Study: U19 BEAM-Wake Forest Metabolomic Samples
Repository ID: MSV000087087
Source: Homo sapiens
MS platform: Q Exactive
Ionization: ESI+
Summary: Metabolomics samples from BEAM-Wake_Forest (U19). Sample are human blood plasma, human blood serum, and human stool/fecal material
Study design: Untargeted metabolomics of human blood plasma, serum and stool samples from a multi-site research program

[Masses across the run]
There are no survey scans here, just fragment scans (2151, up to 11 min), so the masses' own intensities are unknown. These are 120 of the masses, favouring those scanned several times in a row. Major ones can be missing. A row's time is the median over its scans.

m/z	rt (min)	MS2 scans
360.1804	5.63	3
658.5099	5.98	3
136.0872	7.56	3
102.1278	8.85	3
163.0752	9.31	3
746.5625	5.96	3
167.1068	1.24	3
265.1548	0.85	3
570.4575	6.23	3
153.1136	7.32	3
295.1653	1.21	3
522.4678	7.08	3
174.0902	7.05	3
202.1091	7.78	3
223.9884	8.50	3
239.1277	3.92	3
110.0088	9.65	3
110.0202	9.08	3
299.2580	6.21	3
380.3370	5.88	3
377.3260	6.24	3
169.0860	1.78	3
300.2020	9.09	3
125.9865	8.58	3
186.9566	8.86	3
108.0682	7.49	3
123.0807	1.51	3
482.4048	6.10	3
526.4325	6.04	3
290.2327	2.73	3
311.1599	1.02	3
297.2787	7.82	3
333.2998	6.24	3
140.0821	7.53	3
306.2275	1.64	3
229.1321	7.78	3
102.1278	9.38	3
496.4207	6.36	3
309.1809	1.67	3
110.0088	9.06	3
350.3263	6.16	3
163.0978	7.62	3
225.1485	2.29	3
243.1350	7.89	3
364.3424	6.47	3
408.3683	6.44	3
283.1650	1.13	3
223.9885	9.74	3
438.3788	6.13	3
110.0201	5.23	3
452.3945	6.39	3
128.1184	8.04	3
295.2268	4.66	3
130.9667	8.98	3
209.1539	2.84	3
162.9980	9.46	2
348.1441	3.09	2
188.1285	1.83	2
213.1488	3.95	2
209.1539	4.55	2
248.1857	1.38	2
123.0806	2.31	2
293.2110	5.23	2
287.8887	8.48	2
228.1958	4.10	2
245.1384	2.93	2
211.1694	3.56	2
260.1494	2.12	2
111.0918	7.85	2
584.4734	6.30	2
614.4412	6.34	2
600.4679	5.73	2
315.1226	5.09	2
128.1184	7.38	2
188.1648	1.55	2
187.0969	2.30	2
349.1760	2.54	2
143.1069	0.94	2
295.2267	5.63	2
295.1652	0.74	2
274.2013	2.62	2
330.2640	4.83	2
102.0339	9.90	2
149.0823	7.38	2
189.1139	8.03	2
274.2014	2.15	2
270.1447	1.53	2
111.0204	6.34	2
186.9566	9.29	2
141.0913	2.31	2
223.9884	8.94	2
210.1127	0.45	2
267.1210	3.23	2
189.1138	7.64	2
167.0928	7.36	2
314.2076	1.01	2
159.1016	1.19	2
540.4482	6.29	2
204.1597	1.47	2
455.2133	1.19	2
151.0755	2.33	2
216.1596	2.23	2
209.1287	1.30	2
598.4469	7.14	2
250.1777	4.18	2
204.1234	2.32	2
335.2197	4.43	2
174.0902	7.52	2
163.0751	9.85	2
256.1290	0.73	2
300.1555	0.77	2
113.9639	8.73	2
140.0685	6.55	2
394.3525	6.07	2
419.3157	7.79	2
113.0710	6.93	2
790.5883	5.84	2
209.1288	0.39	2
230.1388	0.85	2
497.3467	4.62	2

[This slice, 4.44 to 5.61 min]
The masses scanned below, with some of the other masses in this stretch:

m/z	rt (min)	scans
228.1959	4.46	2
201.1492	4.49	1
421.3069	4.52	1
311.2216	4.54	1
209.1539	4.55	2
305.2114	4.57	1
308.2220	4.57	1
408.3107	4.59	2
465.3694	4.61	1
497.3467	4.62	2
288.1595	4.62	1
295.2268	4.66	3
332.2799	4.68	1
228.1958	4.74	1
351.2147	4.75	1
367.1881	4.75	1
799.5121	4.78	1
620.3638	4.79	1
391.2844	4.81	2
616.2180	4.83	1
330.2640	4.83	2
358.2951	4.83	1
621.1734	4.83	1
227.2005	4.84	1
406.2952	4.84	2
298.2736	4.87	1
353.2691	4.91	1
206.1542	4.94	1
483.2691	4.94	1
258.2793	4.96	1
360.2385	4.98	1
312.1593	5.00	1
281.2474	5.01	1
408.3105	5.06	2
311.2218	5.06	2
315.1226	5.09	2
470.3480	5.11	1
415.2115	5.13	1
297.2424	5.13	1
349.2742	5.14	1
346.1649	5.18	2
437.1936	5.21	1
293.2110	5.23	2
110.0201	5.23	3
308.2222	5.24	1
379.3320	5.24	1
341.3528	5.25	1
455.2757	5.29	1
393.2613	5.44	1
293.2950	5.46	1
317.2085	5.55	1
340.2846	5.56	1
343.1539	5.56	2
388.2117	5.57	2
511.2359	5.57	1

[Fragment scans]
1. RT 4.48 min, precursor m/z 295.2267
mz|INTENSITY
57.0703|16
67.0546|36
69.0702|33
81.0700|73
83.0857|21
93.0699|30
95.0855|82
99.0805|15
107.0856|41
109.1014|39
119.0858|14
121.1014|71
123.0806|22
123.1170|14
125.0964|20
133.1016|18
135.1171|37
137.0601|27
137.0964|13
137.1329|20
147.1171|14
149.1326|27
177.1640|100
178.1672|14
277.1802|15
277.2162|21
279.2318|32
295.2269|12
Composition C18H31O3+; not identified further.
Peak assignments: 295.2269 C18H31O3+ precursor | 277.2162 C18H29O2+ | 177.1640 C13H21+ | 149.1326 C11H17+ | 147.1171 C11H15+ | 137.1329 C10H17+ | 137.0964 C9H13O+ | 137.0601 C8H9O2+ | 135.1171 C10H15+ | 133.1016 C10H13+ | 125.0964 C8H13O+ | 123.1170 C9H15+ | 123.0806 C8H11O+ | 121.1014 C9H13+ | 119.0858 C9H11+ | 109.1014 C8H13+ | 107.0856 C8H11+ | 99.0805 C6H11O+ | 95.0855 C7H11+ | 93.0699 C7H9+ | 83.0857 C6H11+ | 81.0700 C6H9+ | 69.0702 C5H9+ | 67.0546 C5H7+ | 57.0703 C4H9+

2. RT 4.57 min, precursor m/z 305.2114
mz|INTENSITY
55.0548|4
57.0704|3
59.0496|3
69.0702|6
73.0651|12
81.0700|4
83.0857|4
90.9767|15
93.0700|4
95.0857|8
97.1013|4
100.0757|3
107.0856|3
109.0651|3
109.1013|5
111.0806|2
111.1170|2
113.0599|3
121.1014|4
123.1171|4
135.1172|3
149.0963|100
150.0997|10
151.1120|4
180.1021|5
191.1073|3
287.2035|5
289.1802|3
Ion C19H29O3+, likely [M+H]+ of C19H28O3; structure open.
Possible structures for C19H28O3 [M+H]+ (probability): Cc1cc(C)c2c(c1C)OC(C)(CCCC(C)C(=O)O)CC2 (in silico): 0.15 | none of these: 0.85
Peak assignments: 151.1120 C10H15O+ | 149.0963 C10H13O+ | 123.1171 C9H15+ | 109.1013 C8H13+ | 95.0857 C7H11+ | 93.0700 C7H9+ | 83.0857 C6H11+ | 81.0700 C6H9+ | 73.0651 C4H9O+ | 69.0702 C5H9+ | 55.0548 C4H7+

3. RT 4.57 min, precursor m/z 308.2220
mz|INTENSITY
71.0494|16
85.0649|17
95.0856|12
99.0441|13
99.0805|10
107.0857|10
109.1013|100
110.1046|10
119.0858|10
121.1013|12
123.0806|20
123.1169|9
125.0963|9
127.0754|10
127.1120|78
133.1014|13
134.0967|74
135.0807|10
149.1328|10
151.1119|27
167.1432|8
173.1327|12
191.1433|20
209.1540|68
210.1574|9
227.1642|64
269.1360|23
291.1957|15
Composition C18H30NO3+; not identified further.
Peak assignments: 291.1957 C18H27O3+ | 227.1642 C13H23O3+ | 209.1540 C13H21O2+ | 191.1433 C13H19O+ | 173.1327 C13H17+ | 167.1432 C11H19O+ | 151.1119 C10H15O+ | 149.1328 C11H17+ | 135.0807 C9H11O+ | 134.0967 C9H12N+ | 133.1014 C10H13+ | 127.1120 C8H15O+ | 127.0754 C7H11O2+ | 125.0963 C8H13O+ | 123.1169 C9H15+ | 123.0806 C8H11O+ | 121.1013 C9H13+ | 119.0858 C9H11+ | 109.1013 C8H13+ | 107.0857 C8H11+ | 99.0805 C6H11O+ | 99.0441 C5H7O2+ | 95.0856 C7H11+ | 85.0649 C5H9O+ | 71.0494 C4H7O+

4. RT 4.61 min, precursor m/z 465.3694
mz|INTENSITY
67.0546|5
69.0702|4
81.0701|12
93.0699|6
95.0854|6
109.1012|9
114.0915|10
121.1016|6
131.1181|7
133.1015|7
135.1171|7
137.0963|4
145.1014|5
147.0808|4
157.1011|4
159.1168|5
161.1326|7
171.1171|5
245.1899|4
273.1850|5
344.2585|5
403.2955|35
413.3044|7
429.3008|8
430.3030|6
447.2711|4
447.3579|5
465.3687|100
Candidate ion formulas, none certain: C27H49N2O4+, score 0.87. Top candidate: [M+H]+ of C27H48N2O4. Under C27H49N2O4+: assigned ions: 447.3579 C27H47N2O3+, 403.2955 C24H39N2O3+, 245.1899 C17H25O+, 171.1171 C13H15+, 161.1326 C12H17+, 159.1168 C12H15+, 157.1011 C12H13+, 147.0808 C10H11O+, 145.1014 C11H13+, 137.0963 C9H13O+, 135.1171 C10H15+, 133.1015 C10H13+, 131.1181 C6H15N2O+, 121.1016 C9H13+, 114.0915 C6H12NO+, 109.1012 C8H13+, 95.0854 C7H11+, 93.0699 C7H9+, 81.0701 C6H9+, 69.0702 C5H9+, 67.0546 C5H7+.

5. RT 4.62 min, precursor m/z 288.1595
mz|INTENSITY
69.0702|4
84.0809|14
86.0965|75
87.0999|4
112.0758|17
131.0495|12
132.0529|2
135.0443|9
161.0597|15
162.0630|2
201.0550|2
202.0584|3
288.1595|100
Composition C17H22NO3+; not identified further.
Peak assignments: 288.1595 C17H22NO3+ precursor | 161.0597 C10H9O2+ | 135.0443 C8H7O2+ | 131.0495 C9H7O+ | 112.0758 C6H10NO+ | 86.0965 C5H12N+ | 84.0809 C5H10N+ | 69.0702 C5H9+

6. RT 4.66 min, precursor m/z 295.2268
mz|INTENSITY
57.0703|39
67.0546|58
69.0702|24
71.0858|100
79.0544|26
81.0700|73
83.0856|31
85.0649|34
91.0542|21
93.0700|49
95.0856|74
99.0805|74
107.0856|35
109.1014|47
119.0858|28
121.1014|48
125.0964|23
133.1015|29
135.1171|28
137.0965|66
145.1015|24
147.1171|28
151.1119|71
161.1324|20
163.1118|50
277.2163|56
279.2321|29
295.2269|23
Composition C18H31O3+; not identified further.
Peak assignments: 295.2269 C18H31O3+ precursor | 277.2163 C18H29O2+ | 163.1118 C11H15O+ | 161.1324 C12H17+ | 151.1119 C10H15O+ | 147.1171 C11H15+ | 145.1015 C11H13+ | 137.0965 C9H13O+ | 135.1171 C10H15+ | 133.1015 C10H13+ | 125.0964 C8H13O+ | 121.1014 C9H13+ | 119.0858 C9H11+ | 109.1014 C8H13+ | 107.0856 C8H11+ | 99.0805 C6H11O+ | 95.0856 C7H11+ | 93.0700 C7H9+ | 91.0542 C7H7+ | 85.0649 C5H9O+ | 83.0856 C6H11+ | 81.0700 C6H9+ | 79.0544 C6H7+ | 71.0858 C5H11+ | 69.0702 C5H9+ | 67.0546 C5H7+ | 57.0703 C4H9+

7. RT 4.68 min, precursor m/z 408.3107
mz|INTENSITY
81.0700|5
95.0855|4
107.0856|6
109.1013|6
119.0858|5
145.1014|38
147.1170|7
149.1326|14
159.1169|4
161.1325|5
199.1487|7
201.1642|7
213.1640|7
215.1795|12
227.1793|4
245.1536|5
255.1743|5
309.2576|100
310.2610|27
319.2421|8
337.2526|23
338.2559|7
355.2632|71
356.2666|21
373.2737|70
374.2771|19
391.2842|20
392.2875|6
[M+NH4]+ of C24H38O4. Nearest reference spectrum 12-Ketolithocholic acid, C(CC(C)C1CCC2C3CCC4CC(O)CCC4(C)C3CC(=O)C12C)C(=O)O; the fit is partial, so an isomer is as likely.
Peak assignments: 391.2842 C24H39O4+ | 373.2737 C24H37O3+ | 355.2632 C24H35O2+ | 337.2526 C24H33O+ | 309.2576 C23H33+ | 215.1795 C16H23+ | 213.1640 C16H21+ | 201.1642 C15H21+ | 199.1487 C15H19+ | 161.1325 C12H17+ | 159.1169 C12H15+ | 149.1326 C11H17+ | 147.1170 C11H15+ | 145.1014 C11H13+ | 119.0858 C9H11+ | 109.1013 C8H13+ | 107.0856 C8H11+ | 95.0855 C7H11+ | 81.0700 C6H9+

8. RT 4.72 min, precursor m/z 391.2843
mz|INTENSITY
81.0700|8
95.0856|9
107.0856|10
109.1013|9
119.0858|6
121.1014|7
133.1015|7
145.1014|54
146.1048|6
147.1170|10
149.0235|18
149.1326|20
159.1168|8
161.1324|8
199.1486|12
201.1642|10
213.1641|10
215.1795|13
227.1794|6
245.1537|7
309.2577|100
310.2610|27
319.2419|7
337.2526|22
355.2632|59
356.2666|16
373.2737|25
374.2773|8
Neutral formula C24H38O4 ([M+H]+); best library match 12-Ketolithocholic acid, SMILES CC(CCC(=O)O)C1CCC2C3CCC4CC(O)CCC4(C)C3CC(=O)C12C.
Peak assignments: 373.2737 C24H37O3+ | 355.2632 C24H35O2+ | 337.2526 C24H33O+ | 319.2419 C24H31+ | 309.2577 C23H33+ | 245.1537 C16H21O2+ | 227.1794 C17H23+ | 215.1795 C16H23+ | 213.1641 C16H21+ | 201.1642 C15H21+ | 199.1486 C15H19+ | 161.1324 C12H17+ | 159.1168 C12H15+ | 149.1326 C11H17+ | 147.1170 C11H15+ | 145.1014 C11H13+ | 133.1015 C10H13+ | 121.1014 C9H13+ | 119.0858 C9H11+ | 109.1013 C8H13+ | 107.0856 C8H11+ | 95.0856 C7H11+ | 81.0700 C6H9+

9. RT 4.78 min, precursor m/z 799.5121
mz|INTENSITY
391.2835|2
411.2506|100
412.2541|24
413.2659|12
Composition C48H72NaO8+; not identified further.
Peak assignments: 413.2659 C24H38NaO4+ | 411.2506 C24H36NaO4+

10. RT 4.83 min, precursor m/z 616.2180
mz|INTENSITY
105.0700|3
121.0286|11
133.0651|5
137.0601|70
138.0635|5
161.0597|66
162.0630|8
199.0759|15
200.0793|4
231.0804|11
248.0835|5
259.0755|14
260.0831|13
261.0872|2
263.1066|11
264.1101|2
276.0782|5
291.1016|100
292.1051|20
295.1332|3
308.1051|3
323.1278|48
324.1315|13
Likely Quiquesetinerviusin a, COc1cc(C2Oc3c(OC)cc(C=CCOC(=O)c4ccc(O)cc4)cc3C2COC(=O)c2ccc(O)cc2)ccc1O (C34H30O10, [M+NH4]+).
Possible structures for C34H30O10 [M+NH4]+ (probability): Quiquesetinerviusin a, COc1cc(C2Oc3c(OC)cc(C=CCOC(=O)c4ccc(O)cc4)cc3C2COC(=O)c2ccc(O)cc2)ccc1O: 0.75 | none of these: 0.25
Peak assignments: 323.1278 C20H19O4+ | 291.1016 C19H15O3+ | 263.1066 C18H15O2+ | 260.0831 C18H12O2+• | 259.0755 C18H11O2+ | 231.0804 C17H11O+ | 199.0759 C13H11O2+ | 161.0597 C10H9O2+ | 137.0601 C8H9O2+ | 133.0651 C9H9O+ | 121.0286 C7H5O2+

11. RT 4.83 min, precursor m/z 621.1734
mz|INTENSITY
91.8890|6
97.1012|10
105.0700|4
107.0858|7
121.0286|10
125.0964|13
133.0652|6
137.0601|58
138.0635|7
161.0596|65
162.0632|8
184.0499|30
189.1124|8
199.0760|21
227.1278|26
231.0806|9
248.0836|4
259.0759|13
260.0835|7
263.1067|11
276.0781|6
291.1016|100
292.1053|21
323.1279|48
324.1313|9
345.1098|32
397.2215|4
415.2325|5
Appears at about the same time as scan 10, and together they fit one molecule, C34H30O10, as [M+NH4]+ there and [M+Na]+ here. Likely Quiquesetinerviusin a, COc1cc(C2Oc3c(OC)cc(C=CCOC(=O)c4ccc(O)cc4)cc3C2COC(=O)c2ccc(O)cc2)ccc1O (C34H30O10, [M+Na]+). This ion alone may not settle the call.
Peak assignments: 345.1098 C20H18NaO4+ | 323.1279 C20H19O4+ | 291.1016 C19H15O3+ | 263.1067 C18H15O2+ | 259.0759 C18H11O2+ | 231.0806 C17H11O+ | 227.1278 C12H19O4+ | 199.0760 C13H11O2+ | 189.1124 C9H17O4+ | 184.0499 C10H9NaO2+• | 161.0596 C10H9O2+ | 137.0601 C8H9O2+ | 133.0652 C9H9O+ | 125.0964 C8H13O+ | 121.0286 C7H5O2+ | 107.0858 C8H11+ | 105.0700 C8H9+ | 97.1012 C7H13+

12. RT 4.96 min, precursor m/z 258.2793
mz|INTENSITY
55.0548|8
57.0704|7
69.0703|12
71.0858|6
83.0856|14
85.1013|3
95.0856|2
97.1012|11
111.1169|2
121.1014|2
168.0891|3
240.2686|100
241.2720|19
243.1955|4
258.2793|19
Ion C16H36NO+, likely [M+H]+ of C16H35NO; structure open.
Possible structures for C16H35NO [M+H]+ (probability): 1-aminohexadecan-2-ol, CCCCCCCCCCCCCCC(O)CN: 0.22 | CCCCCCCCCCCCC(O)CCCN (in silico): 0.03 | none of these: 0.75
Peak assignments: 258.2793 C16H36NO+ precursor | 240.2686 C16H34N+ | 97.1012 C7H13+ | 83.0856 C6H11+ | 71.0858 C5H11+ | 69.0703 C5H9+ | 57.0704 C4H9+ | 55.0548 C4H7+

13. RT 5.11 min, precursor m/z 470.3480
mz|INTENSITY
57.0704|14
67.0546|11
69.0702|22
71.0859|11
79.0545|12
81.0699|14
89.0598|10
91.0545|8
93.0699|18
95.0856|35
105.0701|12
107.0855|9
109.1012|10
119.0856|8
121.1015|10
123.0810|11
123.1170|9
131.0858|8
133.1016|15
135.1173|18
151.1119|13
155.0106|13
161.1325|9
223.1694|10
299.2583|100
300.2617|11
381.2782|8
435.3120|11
Best ion formula, uncertain: C26H48NO6+.
Peak assignments: 435.3120 C26H43O5+ | 381.2782 C26H37O2+ | 299.2583 C18H35O3+ | 223.1694 C14H23O2+ | 161.1325 C12H17+ | 151.1119 C10H15O+ | 135.1173 C10H15+ | 133.1016 C10H13+ | 131.0858 C10H11+ | 123.1170 C9H15+ | 123.0810 C8H11O+ | 121.1015 C9H13+ | 119.0856 C9H11+ | 109.1012 C8H13+ | 107.0855 C8H11+ | 105.0701 C8H9+ | 95.0856 C7H11+ | 93.0699 C7H9+ | 91.0545 C7H7+ | 81.0699 C6H9+ | 79.0545 C6H7+ | 71.0859 C5H11+ | 69.0702 C5H9+ | 67.0546 C5H7+ | 57.0704 C4H9+

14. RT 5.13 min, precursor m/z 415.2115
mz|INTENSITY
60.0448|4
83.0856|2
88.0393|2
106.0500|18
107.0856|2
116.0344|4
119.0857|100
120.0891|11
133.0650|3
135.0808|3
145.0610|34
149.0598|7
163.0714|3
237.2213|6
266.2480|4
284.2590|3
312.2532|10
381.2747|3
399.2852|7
Composition C24H31O6+; not identified further.
Possible structures for C24H30O6 [M+H]+ (probability): Austinoneol, C=C1C2(C)CC3=C(C)C4(C=CC(=O)OC4(C)C)CCC3(C)C1(C(=O)OC)C(=O)C2O: 0.14 | Dimethyldibenzylidene sorbitol, Cc1ccc(C2OC3COC(c4ccc(C)c(C)c4)OC3C(C(O)CO)O2)cc1C: 0.03 | none of these: 0.83
Peak assignments: 149.0598 C9H9O2+ | 119.0857 C9H11+

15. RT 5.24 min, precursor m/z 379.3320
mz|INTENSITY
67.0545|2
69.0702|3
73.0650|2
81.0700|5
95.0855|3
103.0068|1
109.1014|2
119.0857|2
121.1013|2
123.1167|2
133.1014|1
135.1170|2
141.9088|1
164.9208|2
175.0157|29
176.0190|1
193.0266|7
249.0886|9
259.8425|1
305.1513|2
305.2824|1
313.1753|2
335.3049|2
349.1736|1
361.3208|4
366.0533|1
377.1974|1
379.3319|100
Losses from the precursor: H2O to 361.3208. Low-mass fragments fit 135.1170 C10H15+, 123.1167 C9H15+, 121.1013 C9H13+, 119.0857 C9H11+, 109.1014 C8H13+, 95.0855 C7H11+, 81.0700 C6H9+, 73.0650 C4H9O+, 69.0702 C5H9+, 67.0545 C5H7+.

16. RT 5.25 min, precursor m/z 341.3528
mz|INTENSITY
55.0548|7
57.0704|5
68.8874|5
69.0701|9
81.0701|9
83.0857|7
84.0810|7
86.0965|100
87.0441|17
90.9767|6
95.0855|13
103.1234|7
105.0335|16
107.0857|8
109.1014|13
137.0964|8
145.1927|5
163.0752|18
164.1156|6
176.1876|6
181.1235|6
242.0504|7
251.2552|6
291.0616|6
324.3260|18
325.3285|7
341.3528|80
Ion C21H45N2O+, likely [M+H]+ of C21H44N2O; structure open. Class: Fatty Acyls.
Peak assignments: 341.3528 C21H45N2O+ precursor | 324.3260 C21H42NO+ | 137.0964 C9H13O+ | 109.1014 C8H13+ | 107.0857 C8H11+ | 103.1234 C5H15N2+ | 95.0855 C7H11+ | 86.0965 C5H12N+ | 84.0810 C5H10N+ | 83.0857 C6H11+ | 81.0701 C6H9+ | 69.0701 C5H9+ | 57.0704 C4H9+ | 55.0548 C4H7+

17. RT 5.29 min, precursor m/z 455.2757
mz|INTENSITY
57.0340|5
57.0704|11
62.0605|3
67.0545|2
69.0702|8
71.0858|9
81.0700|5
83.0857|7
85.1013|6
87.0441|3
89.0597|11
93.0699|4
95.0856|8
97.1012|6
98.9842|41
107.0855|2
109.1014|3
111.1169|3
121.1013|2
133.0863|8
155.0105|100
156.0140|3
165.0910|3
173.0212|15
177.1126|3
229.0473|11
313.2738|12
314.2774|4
Ion C21H44O8P+, likely [M+H]+ of C21H43O8P; structure open.
Peak assignments: 313.2738 C19H37O3+ | 229.0473 C6H14O7P+ | 173.0212 C3H10O6P+ | 155.0105 C3H8O5P+ | 133.0863 C6H13O3+ | 98.9842 H4O4P+ | 97.1012 C7H13+ | 95.0856 C7H11+ | 89.0597 C4H9O2+ | 85.1013 C6H13+ | 83.0857 C6H11+ | 81.0700 C6H9+ | 71.0858 C5H11+ | 69.0702 C5H9+ | 57.0704 C4H9+ | 57.0340 C3H5O+

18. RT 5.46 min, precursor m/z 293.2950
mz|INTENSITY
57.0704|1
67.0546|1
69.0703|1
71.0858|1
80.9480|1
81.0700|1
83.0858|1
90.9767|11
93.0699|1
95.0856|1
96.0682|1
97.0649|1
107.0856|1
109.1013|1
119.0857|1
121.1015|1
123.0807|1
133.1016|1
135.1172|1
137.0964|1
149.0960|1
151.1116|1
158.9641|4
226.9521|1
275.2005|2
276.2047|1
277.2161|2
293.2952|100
Low-mass fragments fit 135.1172 C10H15+, 121.1015 C9H13+, 109.1013 C8H13+, 107.0856 C8H11+, 95.0856 C7H11+, 93.0699 C7H9+, 83.0858 C6H11+, 81.0700 C6H9+, 71.0858 C5H11+, 69.0703 C5H9+, 67.0546 C5H7+, 57.0704 C4H9+.

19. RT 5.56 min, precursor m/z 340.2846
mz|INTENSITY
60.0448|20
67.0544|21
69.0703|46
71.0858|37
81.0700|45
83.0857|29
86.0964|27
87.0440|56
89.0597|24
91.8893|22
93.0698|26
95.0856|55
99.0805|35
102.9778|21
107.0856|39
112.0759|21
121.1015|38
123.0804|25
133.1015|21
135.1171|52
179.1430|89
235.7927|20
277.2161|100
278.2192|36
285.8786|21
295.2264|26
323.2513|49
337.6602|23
Composition C20H38NO3+; not identified further.
Peak assignments: 295.2264 C18H31O3+ | 277.2161 C18H29O2+ | 179.1430 C12H19O+ | 135.1171 C10H15+ | 133.1015 C10H13+ | 123.0804 C8H11O+ | 121.1015 C9H13+ | 112.0759 C6H10NO+ | 107.0856 C8H11+ | 99.0805 C6H11O+ | 95.0856 C7H11+ | 93.0698 C7H9+ | 87.0440 C4H7O2+ | 86.0964 C5H12N+ | 83.0857 C6H11+ | 81.0700 C6H9+ | 71.0858 C5H11+ | 69.0703 C5H9+ | 67.0544 C5H7+ | 60.0448 C2H6NO+

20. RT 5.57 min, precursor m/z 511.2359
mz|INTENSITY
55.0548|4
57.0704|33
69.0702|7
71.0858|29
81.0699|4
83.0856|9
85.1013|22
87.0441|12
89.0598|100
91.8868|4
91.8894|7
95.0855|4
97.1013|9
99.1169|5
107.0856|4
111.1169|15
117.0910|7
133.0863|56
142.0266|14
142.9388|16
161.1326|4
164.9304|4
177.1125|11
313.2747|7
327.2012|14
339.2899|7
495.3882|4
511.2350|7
Candidate ion formulas, none certain: C26H39O8S+, score 0.68. Under C26H39O8S+: assigned product ions: 327.2012 C14H31O8+, 177.1125 C8H17O4+, 133.0863 C6H13O3+, 117.0910 C6H13O2+, 111.1169 C8H15+, 99.1169 C7H15+, 97.1013 C7H13+, 95.0855 C7H11+, 89.0598 C4H9O2+, 87.0441 C4H7O2+, 85.1013 C6H13+, 83.0856 C6H11+, 81.0699 C6H9+, 71.0858 C5H11+, 69.0702 C5H9+, 57.0704 C4H9+, 55.0548 C4H7+.

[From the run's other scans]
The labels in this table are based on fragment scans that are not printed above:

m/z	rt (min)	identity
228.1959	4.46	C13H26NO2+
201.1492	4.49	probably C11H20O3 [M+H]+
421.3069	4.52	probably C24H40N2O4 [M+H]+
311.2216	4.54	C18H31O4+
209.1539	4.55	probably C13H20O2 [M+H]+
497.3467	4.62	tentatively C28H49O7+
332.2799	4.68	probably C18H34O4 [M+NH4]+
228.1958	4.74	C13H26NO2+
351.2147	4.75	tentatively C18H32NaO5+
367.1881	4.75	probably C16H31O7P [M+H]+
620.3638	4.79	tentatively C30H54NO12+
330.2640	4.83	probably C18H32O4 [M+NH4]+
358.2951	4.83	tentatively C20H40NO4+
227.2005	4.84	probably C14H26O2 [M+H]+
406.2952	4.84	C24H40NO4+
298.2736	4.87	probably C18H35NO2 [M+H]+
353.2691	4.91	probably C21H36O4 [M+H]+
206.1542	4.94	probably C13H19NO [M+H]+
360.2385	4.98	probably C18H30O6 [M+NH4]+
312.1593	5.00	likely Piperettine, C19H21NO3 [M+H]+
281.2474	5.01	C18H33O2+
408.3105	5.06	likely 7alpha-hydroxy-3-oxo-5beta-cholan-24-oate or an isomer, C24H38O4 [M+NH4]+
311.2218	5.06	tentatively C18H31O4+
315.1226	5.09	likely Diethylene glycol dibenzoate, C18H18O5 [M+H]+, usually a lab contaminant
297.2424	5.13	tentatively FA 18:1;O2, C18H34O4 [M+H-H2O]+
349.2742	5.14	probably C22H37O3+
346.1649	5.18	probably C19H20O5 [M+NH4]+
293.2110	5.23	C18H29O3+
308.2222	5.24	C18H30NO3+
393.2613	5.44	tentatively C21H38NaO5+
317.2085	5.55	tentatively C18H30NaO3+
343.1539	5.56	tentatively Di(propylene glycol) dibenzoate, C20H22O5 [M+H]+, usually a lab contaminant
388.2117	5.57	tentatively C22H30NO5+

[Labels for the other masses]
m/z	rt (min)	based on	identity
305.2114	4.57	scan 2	probably C19H28O3 [M+H]+
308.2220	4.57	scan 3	C18H30NO3+
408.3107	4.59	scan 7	tentatively 12-Ketolithocholic acid or an isomer, C24H38O4 [M+NH4]+
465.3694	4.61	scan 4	unknown
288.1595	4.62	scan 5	C17H22NO3+
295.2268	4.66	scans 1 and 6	C18H31O3+
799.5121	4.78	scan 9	C48H72NaO8+
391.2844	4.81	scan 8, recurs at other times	putatively 12-Ketolithocholic acid, C24H38O4 [M+H]+ (perhaps background, or a peak's tail)
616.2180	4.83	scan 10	likely Quiquesetinerviusin a, C34H30O10 [M+NH4]+
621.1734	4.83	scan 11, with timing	probably [M+Na]+ of the molecule that gives 616.2180 (likely Quiquesetinerviusin a)
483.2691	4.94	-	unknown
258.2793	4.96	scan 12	probably C16H35NO [M+H]+
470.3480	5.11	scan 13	tentatively C26H48NO6+
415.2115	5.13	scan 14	C24H31O6+
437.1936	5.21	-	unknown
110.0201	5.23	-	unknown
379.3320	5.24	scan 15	unknown
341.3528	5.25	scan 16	probably C21H44N2O [M+H]+
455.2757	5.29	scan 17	probably C21H43O8P [M+H]+
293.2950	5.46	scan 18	unknown
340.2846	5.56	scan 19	C20H38NO3+
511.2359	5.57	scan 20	unknown

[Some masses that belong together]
- At 4.83 min, 2 masses probably come from one molecule, likely Quiquesetinerviusin a (C34H30O10): 616.2180 [M+NH4]+ and 621.1734 [M+Na]+.